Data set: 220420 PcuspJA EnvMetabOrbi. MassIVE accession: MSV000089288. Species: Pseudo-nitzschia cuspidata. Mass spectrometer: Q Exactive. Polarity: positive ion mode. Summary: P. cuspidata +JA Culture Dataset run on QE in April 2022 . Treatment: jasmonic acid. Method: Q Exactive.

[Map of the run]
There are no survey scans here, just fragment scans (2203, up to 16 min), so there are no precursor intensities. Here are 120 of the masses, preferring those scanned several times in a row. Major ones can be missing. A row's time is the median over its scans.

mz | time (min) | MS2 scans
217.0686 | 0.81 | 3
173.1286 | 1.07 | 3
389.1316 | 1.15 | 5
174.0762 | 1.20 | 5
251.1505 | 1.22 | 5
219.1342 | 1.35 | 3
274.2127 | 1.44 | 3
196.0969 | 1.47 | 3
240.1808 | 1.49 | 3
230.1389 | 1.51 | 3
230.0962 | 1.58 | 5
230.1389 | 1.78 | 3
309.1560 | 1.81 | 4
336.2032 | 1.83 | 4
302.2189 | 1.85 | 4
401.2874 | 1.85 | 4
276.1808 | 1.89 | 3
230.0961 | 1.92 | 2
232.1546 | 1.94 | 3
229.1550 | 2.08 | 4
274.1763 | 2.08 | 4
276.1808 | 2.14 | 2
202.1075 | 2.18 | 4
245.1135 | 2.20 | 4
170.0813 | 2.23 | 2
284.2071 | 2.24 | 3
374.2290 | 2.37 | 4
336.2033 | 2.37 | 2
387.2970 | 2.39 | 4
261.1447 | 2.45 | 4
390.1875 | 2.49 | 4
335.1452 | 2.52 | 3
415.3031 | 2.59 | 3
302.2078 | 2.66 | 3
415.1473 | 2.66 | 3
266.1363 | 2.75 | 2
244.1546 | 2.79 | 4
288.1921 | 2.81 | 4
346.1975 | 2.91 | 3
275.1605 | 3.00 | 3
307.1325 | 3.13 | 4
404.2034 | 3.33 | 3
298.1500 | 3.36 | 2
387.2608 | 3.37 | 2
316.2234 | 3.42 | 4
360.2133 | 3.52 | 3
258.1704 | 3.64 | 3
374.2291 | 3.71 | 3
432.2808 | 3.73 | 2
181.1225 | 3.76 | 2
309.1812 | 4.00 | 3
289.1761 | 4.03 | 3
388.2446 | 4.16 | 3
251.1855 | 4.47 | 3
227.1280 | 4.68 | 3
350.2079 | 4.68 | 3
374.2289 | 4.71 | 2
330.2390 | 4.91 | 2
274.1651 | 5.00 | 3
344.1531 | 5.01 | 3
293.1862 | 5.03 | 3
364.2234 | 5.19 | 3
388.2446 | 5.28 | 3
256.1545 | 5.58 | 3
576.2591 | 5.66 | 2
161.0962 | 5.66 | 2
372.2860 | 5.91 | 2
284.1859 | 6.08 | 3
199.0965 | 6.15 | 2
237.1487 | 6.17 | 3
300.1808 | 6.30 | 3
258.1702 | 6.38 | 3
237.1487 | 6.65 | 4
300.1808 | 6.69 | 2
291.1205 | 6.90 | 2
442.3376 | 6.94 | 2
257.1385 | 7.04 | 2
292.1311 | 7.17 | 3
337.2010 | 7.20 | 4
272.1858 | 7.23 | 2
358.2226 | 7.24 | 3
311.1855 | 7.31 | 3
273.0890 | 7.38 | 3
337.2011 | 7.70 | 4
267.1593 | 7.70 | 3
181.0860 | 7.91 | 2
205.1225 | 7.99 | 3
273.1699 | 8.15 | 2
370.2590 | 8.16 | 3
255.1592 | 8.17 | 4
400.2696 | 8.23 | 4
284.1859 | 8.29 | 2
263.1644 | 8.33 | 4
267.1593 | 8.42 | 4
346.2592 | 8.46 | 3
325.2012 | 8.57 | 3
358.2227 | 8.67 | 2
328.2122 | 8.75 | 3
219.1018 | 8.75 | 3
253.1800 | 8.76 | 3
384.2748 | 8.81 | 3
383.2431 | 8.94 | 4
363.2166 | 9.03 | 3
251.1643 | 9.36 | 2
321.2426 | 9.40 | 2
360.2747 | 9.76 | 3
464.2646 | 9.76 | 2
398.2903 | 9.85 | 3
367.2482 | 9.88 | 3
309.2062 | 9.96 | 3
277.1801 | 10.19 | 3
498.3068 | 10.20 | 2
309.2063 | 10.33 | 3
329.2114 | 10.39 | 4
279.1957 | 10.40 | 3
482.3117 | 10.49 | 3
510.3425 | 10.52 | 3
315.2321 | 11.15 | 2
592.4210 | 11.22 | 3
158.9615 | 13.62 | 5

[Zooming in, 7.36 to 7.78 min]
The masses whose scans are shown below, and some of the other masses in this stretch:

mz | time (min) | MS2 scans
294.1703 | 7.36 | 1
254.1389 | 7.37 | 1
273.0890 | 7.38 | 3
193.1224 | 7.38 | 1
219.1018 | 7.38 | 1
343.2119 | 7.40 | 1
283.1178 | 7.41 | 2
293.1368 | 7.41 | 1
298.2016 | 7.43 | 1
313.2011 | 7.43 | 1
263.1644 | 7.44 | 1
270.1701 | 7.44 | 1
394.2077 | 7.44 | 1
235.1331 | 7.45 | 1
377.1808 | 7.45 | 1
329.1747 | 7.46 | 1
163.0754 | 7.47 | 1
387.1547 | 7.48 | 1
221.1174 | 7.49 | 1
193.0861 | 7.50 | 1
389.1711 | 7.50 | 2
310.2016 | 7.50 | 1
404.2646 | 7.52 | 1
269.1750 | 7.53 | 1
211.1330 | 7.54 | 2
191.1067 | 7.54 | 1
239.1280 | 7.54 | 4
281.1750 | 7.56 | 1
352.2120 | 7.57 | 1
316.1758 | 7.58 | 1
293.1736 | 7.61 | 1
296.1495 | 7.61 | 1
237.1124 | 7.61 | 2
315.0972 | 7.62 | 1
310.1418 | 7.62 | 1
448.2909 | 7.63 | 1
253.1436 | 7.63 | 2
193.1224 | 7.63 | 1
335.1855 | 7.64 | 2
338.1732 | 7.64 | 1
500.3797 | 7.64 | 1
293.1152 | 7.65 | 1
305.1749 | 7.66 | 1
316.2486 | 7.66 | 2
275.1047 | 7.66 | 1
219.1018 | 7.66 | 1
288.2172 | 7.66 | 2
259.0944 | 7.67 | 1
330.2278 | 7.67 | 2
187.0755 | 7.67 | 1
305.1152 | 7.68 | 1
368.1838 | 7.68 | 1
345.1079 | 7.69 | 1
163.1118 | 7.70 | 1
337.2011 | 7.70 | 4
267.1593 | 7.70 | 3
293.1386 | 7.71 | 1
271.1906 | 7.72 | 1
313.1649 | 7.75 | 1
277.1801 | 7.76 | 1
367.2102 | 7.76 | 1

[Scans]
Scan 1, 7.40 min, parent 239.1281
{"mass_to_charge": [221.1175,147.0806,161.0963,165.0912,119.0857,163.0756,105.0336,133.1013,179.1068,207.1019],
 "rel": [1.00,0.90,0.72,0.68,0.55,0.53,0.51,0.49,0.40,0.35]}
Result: Level 3: related to the [M+H]+ ion of Methyl jasmonate, CCC=CCC1C(=O)CCC1CC(=O)OC, with +O -H2 (+13.9793 Da). That gives C13H18O4 ([M+H]+). The formula is firmer than the structure.
Peak formulas, by exact mass: 105.0336 C7H5O+ (C6H14O3 lost) | 119.0857 C9H11+ (C4H8O4 lost) | 147.0806 C10H11O+ (C3H8O3 lost) | 161.0963 C11H13O+ (C2H6O3 lost) | 163.0756 C10H11O2+ (C3H8O2 lost) | 165.0912 C10H13O2+ (C3H6O2 lost) | 179.1068 C11H15O2+ (C2H4O2 lost) | 207.1019 C12H15O3+ (CH4O lost) | 221.1175 C13H17O3+ (H2O lost)

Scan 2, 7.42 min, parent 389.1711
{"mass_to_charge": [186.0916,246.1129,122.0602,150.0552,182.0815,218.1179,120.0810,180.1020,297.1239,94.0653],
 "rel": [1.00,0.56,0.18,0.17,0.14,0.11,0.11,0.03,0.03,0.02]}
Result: Best ion formula, uncertain: C20H25N2O6+. Estimated probability 0.68.
Peak formulas, by exact mass: 120.0810 C8H10N+ | 122.0602 C7H8NO+ | 150.0552 C8H8NO2+ | 182.0815 C9H12NO3+ | 186.0916 C12H12NO+ | 218.1179 C13H16NO2+ (C7H9NO4 lost) | 246.1129 C14H16NO3+ (C6H9NO3 lost)

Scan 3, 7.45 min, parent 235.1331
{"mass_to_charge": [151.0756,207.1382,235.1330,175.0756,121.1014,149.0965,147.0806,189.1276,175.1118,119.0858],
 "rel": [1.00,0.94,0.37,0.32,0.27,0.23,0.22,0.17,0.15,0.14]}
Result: The ion is C14H19O3+. Estimated probability 1.00.
Peak formulas, by exact mass: 119.0858 C9H11+ (C5H8O3 lost) | 147.0806 C10H11O+ (C4H8O2 lost) | 149.0965 C10H13O+ (C4H6O2 lost) | 151.0756 C9H11O2+ (C5H8O lost) | 175.0756 C11H11O2+ (C3H8O lost) | 175.1118 C12H15O+ (C2H4O2 lost) | 189.1276 C13H17O+ (CH2O2 lost) | 207.1382 C13H19O2+ (CO lost) | 235.1330 C14H19O3+ (precursor)

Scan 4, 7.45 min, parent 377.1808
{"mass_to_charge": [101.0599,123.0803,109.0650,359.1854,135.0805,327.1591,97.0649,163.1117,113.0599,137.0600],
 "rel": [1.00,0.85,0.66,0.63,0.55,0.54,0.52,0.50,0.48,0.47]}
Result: Best ion formula, uncertain: C17H29O9+. Estimated probability 0.57.
Peak formulas, by exact mass: 97.0649 C6H9O+ | 101.0599 C5H9O2+ | 109.0650 C7H9O+ | 113.0599 C6H9O2+ | 135.0805 C9H11O+ | 137.0600 C8H9O2+ | 163.1117 C11H15O+

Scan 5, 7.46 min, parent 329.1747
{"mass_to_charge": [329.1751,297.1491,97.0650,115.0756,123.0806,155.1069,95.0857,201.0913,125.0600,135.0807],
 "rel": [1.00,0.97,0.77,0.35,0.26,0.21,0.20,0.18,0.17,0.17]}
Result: The ion is C20H25O4+. Estimated probability 0.99.
Peak formulas, by exact mass: 95.0857 C7H11+ | 97.0650 C6H9O+ | 115.0756 C6H11O2+ | 125.0600 C7H9O2+ | 135.0807 C9H11O+ (C11H14O3 lost) | 155.1069 C9H15O2+ (C11H10O2 lost) | 201.0913 C13H13O2+ (C7H12O2 lost) | 297.1491 C19H21O3+ (CH4O lost) | 329.1751 C20H25O4+ (precursor)

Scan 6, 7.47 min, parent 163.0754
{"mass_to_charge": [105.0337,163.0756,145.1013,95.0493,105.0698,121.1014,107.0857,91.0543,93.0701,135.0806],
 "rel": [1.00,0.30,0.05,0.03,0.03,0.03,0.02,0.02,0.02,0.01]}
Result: The ion is C10H11O2+. Estimated probability 1.00.
Peak formulas, by exact mass: 105.0337 C7H5O+ (C3H6O lost) | 163.0756 C10H11O2+ (precursor)

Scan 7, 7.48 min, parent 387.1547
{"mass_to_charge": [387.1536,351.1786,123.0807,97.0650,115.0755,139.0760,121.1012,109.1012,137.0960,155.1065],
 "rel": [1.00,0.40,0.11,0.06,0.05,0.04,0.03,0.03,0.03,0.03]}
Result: Neutral losses: HCl to 351.1786. Low-mass fragments fit 155.1065 C9H15O2+, 139.0760 C8H11O2+, 137.0960 C9H13O+, 115.0755 C6H11O2+, 109.1012 C8H13+, 97.0650 C6H9O+.

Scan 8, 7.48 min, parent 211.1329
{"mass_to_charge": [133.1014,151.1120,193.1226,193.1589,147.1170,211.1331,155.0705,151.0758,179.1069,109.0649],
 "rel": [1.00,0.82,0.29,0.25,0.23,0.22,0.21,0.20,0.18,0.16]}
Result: [M+H]+ of Jasmonic acid (C12H18O3); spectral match. C(C(=O)O)C1CCC(=O)C1CC=CCC.
Peak formulas, by exact mass: 109.0649 C7H9O+ (C5H10O2 lost) | 147.1170 C11H15+ (CH2O2 + H2O lost) | 151.0758 C9H11O2+ (C3H8O lost) | 151.1120 C10H15O+ from *C1CCC(=O)C1CC=CCC | 155.0705 C8H11O3+ from *CC1C(=O)CCC1CC(=O)O | 193.1226 C12H17O2+ (H2O lost) | 211.1331 C12H19O3+ (precursor)

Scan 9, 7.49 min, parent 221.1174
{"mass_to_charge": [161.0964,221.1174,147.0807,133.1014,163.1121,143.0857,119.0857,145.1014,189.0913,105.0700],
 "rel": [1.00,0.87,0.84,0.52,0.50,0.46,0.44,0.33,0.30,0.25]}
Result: The ion is C13H17O3+. Estimated probability 1.00.
Peak formulas, by exact mass: 105.0700 C8H9+ (C5H8O3 lost) | 119.0857 C9H11+ (C4H6O3 lost) | 143.0857 C11H11+ (C2H6O3 lost) | 145.1014 C11H13+ (C2H4O3 lost) | 147.0807 C10H11O+ (C3H6O2 lost) | 161.0964 C11H13O+ (C2H4O2 lost) | 163.1121 C11H15O+ (C2H2O2 lost) | 189.0913 C12H13O2+ (CH4O lost) | 221.1174 C13H17O3+ (precursor)

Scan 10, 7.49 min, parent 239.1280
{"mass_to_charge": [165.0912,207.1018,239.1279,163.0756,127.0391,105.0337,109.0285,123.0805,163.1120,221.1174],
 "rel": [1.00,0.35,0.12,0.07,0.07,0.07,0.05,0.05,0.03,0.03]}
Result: C13H19O4+; most likely C13H18O4 as [M+H]+. No structure assigned. Estimated probability 0.78.
Peak formulas, by exact mass: 105.0337 C7H5O+ (C6H14O3 lost) | 109.0285 C6H5O2+ (C7H14O2 lost) | 127.0391 C6H7O3+ (C7H12O lost) | 163.0756 C10H11O2+ (C3H8O2 lost) | 165.0912 C10H13O2+ (C3H6O2 lost) | 207.1018 C12H15O3+ (CH4O lost) | 239.1279 C13H19O4+ (precursor)

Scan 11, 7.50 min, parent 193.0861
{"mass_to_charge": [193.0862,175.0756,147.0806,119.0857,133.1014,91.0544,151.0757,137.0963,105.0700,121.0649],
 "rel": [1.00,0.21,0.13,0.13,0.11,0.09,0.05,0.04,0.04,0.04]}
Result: The ion is C11H13O3+. Estimated probability 1.00.
Peak formulas, by exact mass: 91.0544 C7H7+ (C4H6O3 lost) | 105.0700 C8H9+ (C3H4O3 lost) | 119.0857 C9H11+ (C2H2O3 lost) | 121.0649 C8H9O+ (C3H4O2 lost) | 137.0963 C9H13O+ (C2O2 lost) | 147.0806 C10H11O+ (CH2O2 lost) | 151.0757 C9H11O2+ (C2H2O lost) | 175.0756 C11H11O2+ (H2O lost) | 193.0862 C11H13O3+ (precursor)

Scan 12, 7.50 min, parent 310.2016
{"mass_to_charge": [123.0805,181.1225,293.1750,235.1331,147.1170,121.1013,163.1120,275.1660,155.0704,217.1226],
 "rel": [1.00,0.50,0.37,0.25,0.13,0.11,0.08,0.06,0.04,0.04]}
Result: C17H28NO4+; most likely C17H24O4 as [M+NH4]+. No structure assigned. Estimated probability 0.98.
Peak formulas, by exact mass: 147.1170 C11H15+ (C6H13NO4 lost) | 155.0704 C8H11O3+ (C9H17NO lost) | 163.1120 C11H15O+ (C6H13NO3 lost) | 181.1225 C11H17O2+ (C6H11NO2 lost) | 235.1331 C14H19O3+ (C3H9NO lost) | 293.1750 C17H25O4+ (NH3 lost)

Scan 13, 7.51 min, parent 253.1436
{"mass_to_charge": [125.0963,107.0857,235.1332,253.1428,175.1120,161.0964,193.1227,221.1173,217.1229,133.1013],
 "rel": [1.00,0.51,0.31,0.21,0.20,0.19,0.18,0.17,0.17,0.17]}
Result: The ion is C14H21O4+. Estimated probability 1.00.
Peak formulas, by exact mass: 107.0857 C8H11+ (C6H10O4 lost) | 125.0963 C8H13O+ (C6H8O3 lost) | 161.0964 C11H13O+ (C3H8O3 lost) | 175.1120 C12H15O+ (C2H6O3 lost) | 193.1227 C12H17O2+ (C2H4O2 lost) | 217.1229 C14H17O2+ (2 H2O lost) | 221.1173 C13H17O3+ (CH4O lost) | 235.1332 C14H19O3+ (H2O lost) | 253.1428 C14H21O4+ (precursor)

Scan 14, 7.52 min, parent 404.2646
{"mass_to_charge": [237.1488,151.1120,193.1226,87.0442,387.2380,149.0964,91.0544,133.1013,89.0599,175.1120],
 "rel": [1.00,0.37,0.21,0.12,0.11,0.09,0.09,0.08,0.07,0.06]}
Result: C20H38NO7+; most likely C20H34O7 as [M+NH4]+. No structure assigned. Much of the strong signal is not assigned to this ion.

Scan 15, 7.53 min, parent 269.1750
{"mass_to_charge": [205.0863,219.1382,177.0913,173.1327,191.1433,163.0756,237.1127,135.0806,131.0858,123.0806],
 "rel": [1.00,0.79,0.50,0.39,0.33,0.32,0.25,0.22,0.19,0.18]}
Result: C15H25O4+; most likely C15H24O4 as [M+H]+. No structure assigned. Estimated probability 0.85.
Peak formulas, by exact mass: 131.0858 C10H11+ | 135.0806 C9H11O+ (C6H14O3 lost) | 173.1327 C13H17+ | 191.1433 C13H19O+ (C2H6O3 lost) | 219.1382 C14H19O2+

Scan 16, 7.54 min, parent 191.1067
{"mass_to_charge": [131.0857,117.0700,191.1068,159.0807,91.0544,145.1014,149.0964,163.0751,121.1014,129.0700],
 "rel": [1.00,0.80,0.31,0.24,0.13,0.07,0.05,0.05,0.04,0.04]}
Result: The ion is C12H15O2+. Estimated probability 1.00.
Peak formulas, by exact mass: 91.0544 C7H7+ (C5H8O2 lost) | 117.0700 C9H9+ (C3H6O2 lost) | 131.0857 C10H11+ (C2H4O2 lost) | 145.1014 C11H13+ (CH2O2 lost) | 149.0964 C10H13O+ (C2H2O lost) | 159.0807 C11H11O+ (CH4O lost) | 163.0751 C10H11O2+ (C2H4 lost) | 191.1068 C12H15O2+ (precursor)

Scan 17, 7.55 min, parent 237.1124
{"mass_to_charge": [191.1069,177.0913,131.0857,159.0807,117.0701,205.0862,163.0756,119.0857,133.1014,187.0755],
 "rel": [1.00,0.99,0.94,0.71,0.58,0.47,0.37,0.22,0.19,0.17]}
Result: The ion is C13H17O4+. Estimated probability 1.00.
Peak formulas, by exact mass: 117.0701 C9H9+ (C4H8O4 lost) | 119.0857 C9H11+ (C4H6O4 lost) | 131.0857 C10H11+ (C3H6O4 lost) | 159.0807 C11H11O+ (C2H6O3 lost) | 163.0756 C10H11O2+ (C3H6O2 lost) | 177.0913 C11H13O2+ (C2H4O2 lost) | 187.0755 C12H11O2+ | 191.1069 C12H15O2+ (CH2O2 lost) | 205.0862 C12H13O3+ (CH4O lost)

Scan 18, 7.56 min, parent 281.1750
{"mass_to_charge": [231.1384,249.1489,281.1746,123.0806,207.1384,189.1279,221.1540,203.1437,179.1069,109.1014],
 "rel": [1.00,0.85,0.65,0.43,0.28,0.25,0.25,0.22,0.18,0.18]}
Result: The ion is C16H25O4+. Estimated probability 1.00.
Peak formulas, by exact mass: 109.1014 C8H13+ (C8H12O4 lost) | 179.1069 C11H15O2+ (C5H10O2 lost) | 189.1279 C13H17O+ (C3H8O3 lost) | 203.1437 C14H19O+ (C2H6O3 lost) | 207.1384 C13H19O2+ (C3H6O2 lost) | 221.1540 C14H21O2+ (C2H4O2 lost) | 231.1384 C15H19O2+ | 249.1489 C15H21O3+ (CH4O lost) | 281.1746 C16H25O4+ (precursor)

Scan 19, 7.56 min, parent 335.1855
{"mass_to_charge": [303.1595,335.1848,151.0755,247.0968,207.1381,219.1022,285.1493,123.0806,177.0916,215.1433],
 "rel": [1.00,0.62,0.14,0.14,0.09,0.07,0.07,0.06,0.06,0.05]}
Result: The ion is C19H27O5+. Estimated probability 0.99.
Peak formulas, by exact mass: 151.0755 C9H11O2+ (C10H16O3 lost) | 177.0916 C11H13O2+ (C8H14O3 lost) | 207.1381 C13H19O2+ (C6H8O3 lost) | 215.1433 C15H19O+ (C4H8O4 lost) | 219.1022 C13H15O3+ (C6H12O2 lost) | 247.0968 C14H15O4+ (C5H12O lost) | 285.1493 C18H21O3+ | 303.1595 C18H23O4+ (CH4O lost) | 335.1848 C19H27O5+ (precursor)

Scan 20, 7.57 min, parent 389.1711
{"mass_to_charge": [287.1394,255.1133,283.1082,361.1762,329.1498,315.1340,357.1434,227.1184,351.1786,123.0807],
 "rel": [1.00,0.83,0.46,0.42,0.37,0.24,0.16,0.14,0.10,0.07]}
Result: C20H25N2O6+; most likely C20H24N2O6 as [M+H]+. No structure assigned. Estimated probability 0.89.
Peak formulas, by exact mass: 227.1184 C14H15N2O+ (C6H10O5 lost) | 255.1133 C15H15N2O2+ (C5H10O4 lost) | 283.1082 C16H15N2O3+ (C4H10O3 lost) | 287.1394 C16H19N2O3+ (C4H6O3 lost) | 315.1340 C17H19N2O4+ (C3H6O2 lost) | 329.1498 C18H21N2O4+ (C2H4O2 lost) | 361.1762 C19H25N2O5+ (CO lost)

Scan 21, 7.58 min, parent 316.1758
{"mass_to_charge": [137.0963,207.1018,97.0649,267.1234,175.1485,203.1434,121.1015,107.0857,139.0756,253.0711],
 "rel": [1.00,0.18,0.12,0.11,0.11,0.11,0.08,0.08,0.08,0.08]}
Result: C15H26NO6+; most likely C15H22O6 as [M+NH4]+. No structure assigned. Estimated probability 0.97.
Peak formulas, by exact mass: 97.0649 C6H9O+ | 107.0857 C8H11+ | 137.0963 C9H13O+ (C6H13NO5 lost) | 139.0756 C8H11O2+ (C7H15NO4 lost) | 175.1485 C13H19+ (C2H7NO6 lost) | 203.1434 C14H19O+ | 207.1018 C12H15O3+ | 267.1234 C14H19O5+

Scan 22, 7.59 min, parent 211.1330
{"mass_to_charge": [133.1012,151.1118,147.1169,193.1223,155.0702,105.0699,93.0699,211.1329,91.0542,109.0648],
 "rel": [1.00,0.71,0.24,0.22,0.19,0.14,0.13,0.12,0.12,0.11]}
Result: Neutral formula C12H18O3 ([M+H]+); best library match Jasmonic acid, SMILES CCC=CCC1C(=O)CCC1CC(=O)O.
Peak formulas, by exact mass: 91.0542 C7H7+ (C5H12O3 lost) | 93.0699 C7H9+ (C5H10O3 lost) | 105.0699 C8H9+ (C4H10O3 lost) | 109.0648 C7H9O+ (C5H10O2 lost) | 147.1169 C11H15+ (CH2O2 + H2O lost) | 151.1118 C10H15O+ from *C1CCC(=O)C1CC=CCC | 155.0702 C8H11O3+ from *CC1C(=O)CCC1CC(=O)O | 193.1223 C12H17O2+ (H2O lost) | 211.1329 C12H19O3+ (precursor)

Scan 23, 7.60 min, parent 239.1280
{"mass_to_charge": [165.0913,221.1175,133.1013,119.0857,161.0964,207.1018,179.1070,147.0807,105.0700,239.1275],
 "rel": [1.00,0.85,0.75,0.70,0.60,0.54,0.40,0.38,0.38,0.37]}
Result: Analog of Methyl jasmonate (CCC=CCC1C(=O)CCC1CC(=O)OC); mass difference +13.9793, +O -H2. So [M+H]+ of C13H18O4. The formula is firmer than the structure.
Peak formulas, by exact mass: 105.0700 C8H9+ (C5H10O4 lost) | 119.0857 C9H11+ (C4H8O4 lost) | 147.0807 C10H11O+ (C3H8O3 lost) | 161.0964 C11H13O+ (C2H6O3 lost) | 165.0913 C10H13O2+ (C3H6O2 lost) | 179.1070 C11H15O2+ (C2H4O2 lost) | 207.1018 C12H15O3+ (CH4O lost) | 221.1175 C13H17O3+ (H2O lost) | 239.1275 C13H19O4+ (precursor)

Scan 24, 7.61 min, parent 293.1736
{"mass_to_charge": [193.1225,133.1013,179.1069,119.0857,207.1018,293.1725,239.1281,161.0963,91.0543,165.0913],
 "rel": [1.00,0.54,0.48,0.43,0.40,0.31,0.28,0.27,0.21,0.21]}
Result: Low-mass fragments fit 165.0913 C10H13O2+, 119.0857 C9H11+, 91.0543 C7H7+. Commonly read as 91.0543 (benzyl or tropylium), though other structures fit.

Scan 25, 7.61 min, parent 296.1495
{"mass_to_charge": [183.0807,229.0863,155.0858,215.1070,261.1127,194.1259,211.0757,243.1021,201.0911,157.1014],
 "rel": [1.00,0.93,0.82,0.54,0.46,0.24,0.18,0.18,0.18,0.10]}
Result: C15H22NO5+; most likely C15H18O5 as [M+NH4]+. No structure assigned. Estimated probability 1.00.
Peak formulas, by exact mass: 155.0858 C12H11+ | 157.1014 C12H13+ (C3H9NO5 lost) | 183.0807 C13H11O+ | 201.0911 C13H13O2+ | 211.0757 C14H11O2+ | 215.1070 C14H15O2+ | 229.0863 C14H13O3+ | 243.1021 C15H15O3+ (2 H2O + NH3 lost) | 261.1127 C15H17O4+ (H2O + NH3 lost)

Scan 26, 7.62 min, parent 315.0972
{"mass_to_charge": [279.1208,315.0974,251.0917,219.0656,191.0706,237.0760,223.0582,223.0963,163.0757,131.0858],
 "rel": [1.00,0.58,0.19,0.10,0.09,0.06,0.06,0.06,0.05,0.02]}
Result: C13H21ClNaO5+; most likely C13H21ClO5 as [M+Na]+. No structure assigned. Another ion of the same compound would help confirm this. Estimated probability 0.84.
Peak formulas, by exact mass: 163.0757 C10H11O2+ | 223.0582 C9H12NaO5+ (C4H9Cl lost) | 279.1208 C13H20NaO5+ (HCl lost) | 315.0974 C13H21ClNaO5+ (precursor)

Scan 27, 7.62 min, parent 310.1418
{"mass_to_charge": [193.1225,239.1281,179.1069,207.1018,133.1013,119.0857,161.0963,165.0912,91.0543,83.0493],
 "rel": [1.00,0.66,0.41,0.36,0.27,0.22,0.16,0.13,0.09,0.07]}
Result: Comes out with scan 26, and together they fit one molecule, C13H21ClO5, as [M+Na]+ there and [M+NH4]+ here. So this ion is probably C13H25ClNO5+.
Peak formulas, by exact mass: 83.0493 C5H7O+ | 91.0543 C7H7+ | 119.0857 C9H11+ | 161.0963 C11H13O+ | 165.0912 C10H13O2+ | 179.1069 C11H15O2+ | 193.1225 C12H17O2+

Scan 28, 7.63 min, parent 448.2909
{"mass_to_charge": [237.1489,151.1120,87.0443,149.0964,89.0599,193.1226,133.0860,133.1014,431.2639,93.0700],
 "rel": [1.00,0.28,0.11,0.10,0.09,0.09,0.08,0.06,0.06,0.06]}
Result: C22H42NO8+; most likely C22H38O8 as [M+NH4]+. No structure assigned. Estimated probability 0.99.
Candidates for C22H38O8 [M+NH4]+, with the chance of each: CCC=CCC1C(=O)CCC1CC(=O)OCCOCCOCCOCCOCCO (in silico): 13% | not listed: 87%
Peak formulas, by exact mass: 87.0443 C4H7O2+ | 89.0599 C4H9O2+ | 93.0700 C7H9+ | 149.0964 C10H13O+ | 151.1120 C10H15O+ | 193.1226 C12H17O2+ | 237.1489 C14H21O3+ | 431.2639 C22H39O8+ (NH3 lost)

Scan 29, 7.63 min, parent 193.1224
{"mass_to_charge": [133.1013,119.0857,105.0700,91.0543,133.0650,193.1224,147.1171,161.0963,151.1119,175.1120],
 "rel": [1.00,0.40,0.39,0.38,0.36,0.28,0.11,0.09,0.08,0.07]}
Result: The ion is C12H17O2+. Estimated probability 1.00.
Peak formulas, by exact mass: 91.0543 C7H7+ (C5H10O2 lost) | 105.0700 C8H9+ (C4H8O2 lost) | 119.0857 C9H11+ (C3H6O2 lost) | 133.0650 C9H9O+ (C3H8O lost) | 147.1171 C11H15+ (CH2O2 lost) | 151.1119 C10H15O+ (C2H2O lost) | 161.0963 C11H13O+ (CH4O lost) | 175.1120 C12H15O+ (H2O lost) | 193.1224 C12H17O2+ (precursor)

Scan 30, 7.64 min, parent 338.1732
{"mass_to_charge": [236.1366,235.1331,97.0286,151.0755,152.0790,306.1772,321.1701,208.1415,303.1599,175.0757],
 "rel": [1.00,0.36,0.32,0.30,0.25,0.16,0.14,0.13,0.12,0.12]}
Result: Low-mass fragments fit 151.0755 C9H11O2+, 97.0286 C5H5O2+.

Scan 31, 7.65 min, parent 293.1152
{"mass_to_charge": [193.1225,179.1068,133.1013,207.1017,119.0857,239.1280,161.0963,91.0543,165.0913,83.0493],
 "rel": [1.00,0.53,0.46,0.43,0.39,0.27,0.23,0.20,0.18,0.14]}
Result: Appears at about the same time as scan 26, and together they fit one molecule, C13H21ClO5, as [M+Na]+ there and [M+H]+ here. So this ion is probably C13H22ClO5+.
Peak formulas, by exact mass: 83.0493 C5H7O+ | 91.0543 C7H7+ | 119.0857 C9H11+ | 161.0963 C11H13O+ | 165.0913 C10H13O2+ | 179.1068 C11H15O2+ | 193.1225 C12H17O2+ | 207.1017 C12H15O3+ | 239.1280 C13H19O4+

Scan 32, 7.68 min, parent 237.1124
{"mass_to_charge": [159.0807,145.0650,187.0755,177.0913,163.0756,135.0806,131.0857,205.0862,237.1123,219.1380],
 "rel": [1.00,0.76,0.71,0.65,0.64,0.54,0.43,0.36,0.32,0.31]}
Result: The ion is C13H17O4+. Estimated probability 1.00.
Peak formulas, by exact mass: 131.0857 C10H11+ (C3H6O4 lost) | 135.0806 C9H11O+ (C4H6O3 lost) | 145.0650 C10H9O+ (C3H8O3 lost) | 159.0807 C11H11O+ (C2H6O3 lost) | 163.0756 C10H11O2+ (C3H6O2 lost) | 177.0913 C11H13O2+ (C2H4O2 lost) | 187.0755 C12H11O2+ | 205.0862 C12H13O3+ (CH4O lost) | 237.1123 C13H17O4+ (precursor)

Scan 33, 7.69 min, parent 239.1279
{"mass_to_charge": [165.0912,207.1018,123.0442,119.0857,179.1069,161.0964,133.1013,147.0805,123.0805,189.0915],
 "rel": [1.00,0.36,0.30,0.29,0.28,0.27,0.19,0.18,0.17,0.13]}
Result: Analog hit: Methyl jasmonate | CCC=CCC1C(=O)CCC1CC(=O)OC | [M+H]+ | delta +13.9793 | +O -H2. That gives C13H18O4 ([M+H]+). Probably CH2 oxidized to a carbonyl; the site is not known. The scaffold is a hypothesis.
Peak formulas, by exact mass: 119.0857 C9H11+ (C4H8O4 lost) | 123.0442 C7H7O2+ (C6H12O2 lost) | 147.0805 C10H11O+ (C3H8O3 lost) | 161.0964 C11H13O+ (C2H6O3 lost) | 165.0912 C10H13O2+ (C3H6O2 lost) | 179.1069 C11H15O2+ (C2H4O2 lost) | 189.0915 C12H13O2+ | 207.1018 C12H15O3+ (CH4O lost)

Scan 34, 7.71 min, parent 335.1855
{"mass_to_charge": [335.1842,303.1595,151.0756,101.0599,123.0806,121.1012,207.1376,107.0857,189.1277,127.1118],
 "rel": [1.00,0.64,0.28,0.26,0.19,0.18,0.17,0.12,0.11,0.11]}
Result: The ion is C19H27O5+. Estimated probability 0.99.
Peak formulas, by exact mass: 101.0599 C5H9O2+ | 107.0857 C8H11+ | 127.1118 C8H15O+ | 151.0756 C9H11O2+ (C10H16O3 lost) | 189.1277 C13H17O+ (C6H10O4 lost) | 207.1376 C13H19O2+ (C6H8O3 lost) | 303.1595 C18H23O4+ (CH4O lost) | 335.1842 C19H27O5+ (precursor)

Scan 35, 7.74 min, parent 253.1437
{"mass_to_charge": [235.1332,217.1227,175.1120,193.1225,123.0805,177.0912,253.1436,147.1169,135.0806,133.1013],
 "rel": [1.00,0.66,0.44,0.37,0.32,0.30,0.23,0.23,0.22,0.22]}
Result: The ion is C14H21O4+. Estimated probability 1.00.
Peak formulas, by exact mass: 135.0806 C9H11O+ (C5H10O3 lost) | 147.1169 C11H15+ (C3H6O4 lost) | 175.1120 C12H15O+ (C2H6O3 lost) | 177.0912 C11H13O2+ (C3H8O2 lost) | 193.1225 C12H17O2+ (C2H4O2 lost) | 217.1227 C14H17O2+ (2 H2O lost) | 235.1332 C14H19O3+ (H2O lost) | 253.1436 C14H21O4+ (precursor)

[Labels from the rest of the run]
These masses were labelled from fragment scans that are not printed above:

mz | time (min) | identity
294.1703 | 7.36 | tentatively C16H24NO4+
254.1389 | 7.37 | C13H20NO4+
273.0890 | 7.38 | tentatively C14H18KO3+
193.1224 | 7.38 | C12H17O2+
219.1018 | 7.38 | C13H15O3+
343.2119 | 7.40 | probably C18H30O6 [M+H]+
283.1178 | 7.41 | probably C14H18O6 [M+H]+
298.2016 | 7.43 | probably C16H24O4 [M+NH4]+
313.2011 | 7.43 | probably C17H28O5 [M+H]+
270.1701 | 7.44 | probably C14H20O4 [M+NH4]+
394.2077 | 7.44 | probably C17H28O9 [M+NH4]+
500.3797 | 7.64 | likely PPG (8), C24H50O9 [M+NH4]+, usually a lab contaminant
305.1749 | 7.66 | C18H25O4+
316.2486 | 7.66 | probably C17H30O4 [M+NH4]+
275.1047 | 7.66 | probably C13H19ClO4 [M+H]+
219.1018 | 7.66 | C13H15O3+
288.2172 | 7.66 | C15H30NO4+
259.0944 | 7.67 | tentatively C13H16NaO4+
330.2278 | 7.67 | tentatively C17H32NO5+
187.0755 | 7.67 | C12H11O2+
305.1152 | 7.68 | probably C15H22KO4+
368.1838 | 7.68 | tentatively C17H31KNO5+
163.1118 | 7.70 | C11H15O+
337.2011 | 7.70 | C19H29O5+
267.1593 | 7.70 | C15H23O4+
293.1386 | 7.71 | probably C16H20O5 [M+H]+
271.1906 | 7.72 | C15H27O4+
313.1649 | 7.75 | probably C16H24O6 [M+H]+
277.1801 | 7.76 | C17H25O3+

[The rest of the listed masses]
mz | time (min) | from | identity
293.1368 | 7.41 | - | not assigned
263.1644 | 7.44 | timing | probably [M+H-H2O]+ of the molecule that gives 298.2016 (C16H24O4)
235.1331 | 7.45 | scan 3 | C14H19O3+
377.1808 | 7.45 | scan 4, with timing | probably [M+H]+ of the molecule that gives 394.2077 (C17H28O9)
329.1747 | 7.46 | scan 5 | C20H25O4+
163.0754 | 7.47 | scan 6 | C10H11O2+
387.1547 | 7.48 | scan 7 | not assigned
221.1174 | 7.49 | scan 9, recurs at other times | C13H17O3+ (perhaps background, or a peak's tail)
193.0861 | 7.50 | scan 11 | C11H13O3+
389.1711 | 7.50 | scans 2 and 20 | probably C20H24N2O6 [M+H]+
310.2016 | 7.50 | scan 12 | probably C17H24O4 [M+NH4]+
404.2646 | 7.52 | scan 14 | probably C20H34O7 [M+NH4]+ (the spectrum may be mixed)
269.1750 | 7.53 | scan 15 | probably C15H24O4 [M+H]+
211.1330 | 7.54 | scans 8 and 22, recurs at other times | putatively Jasmonic acid, C12H18O3 [M+H]+ (perhaps background, or a peak's tail)
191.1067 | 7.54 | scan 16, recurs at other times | C12H15O2+ (perhaps background, or a peak's tail)
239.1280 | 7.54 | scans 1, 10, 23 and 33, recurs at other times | probably C13H18O4 [M+H]+ (perhaps background, or a peak's tail)
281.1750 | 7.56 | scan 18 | C16H25O4+
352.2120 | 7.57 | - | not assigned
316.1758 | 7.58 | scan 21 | probably C15H22O6 [M+NH4]+
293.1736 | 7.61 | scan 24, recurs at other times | not assigned (perhaps background, or a peak's tail)
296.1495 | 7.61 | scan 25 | probably C15H18O5 [M+NH4]+
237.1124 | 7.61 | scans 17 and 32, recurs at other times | C13H17O4+ (perhaps background, or a peak's tail)
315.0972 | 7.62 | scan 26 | probably C13H21ClO5 [M+Na]+
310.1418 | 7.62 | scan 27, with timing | probably [M+NH4]+ of the molecule that gives 315.0972 (C13H21ClO5)
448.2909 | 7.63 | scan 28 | probably C22H38O8 [M+NH4]+
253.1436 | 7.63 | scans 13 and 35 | C14H21O4+
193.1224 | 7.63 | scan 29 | C12H17O2+
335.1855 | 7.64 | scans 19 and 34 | C19H27O5+
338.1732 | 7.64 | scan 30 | not assigned
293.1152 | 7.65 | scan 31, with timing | probably [M+H]+ of the molecule that gives 315.0972 (C13H21ClO5)
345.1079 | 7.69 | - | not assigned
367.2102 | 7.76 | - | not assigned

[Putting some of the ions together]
- At 7.43 min, 2 masses probably come from one molecule, C16H24O4: 298.2016 [M+NH4]+ and 263.1644 [M+H-H2O]+.
- At 7.44 min, 2 masses probably come from one molecule, C17H28O9: 394.2077 [M+NH4]+ and 377.1808 [M+H]+.
- At 7.62 min, 3 masses probably come from one molecule, C13H21ClO5: 315.0972 [M+Na]+, 293.1152 [M+H]+ and 310.1418 [M+NH4]+.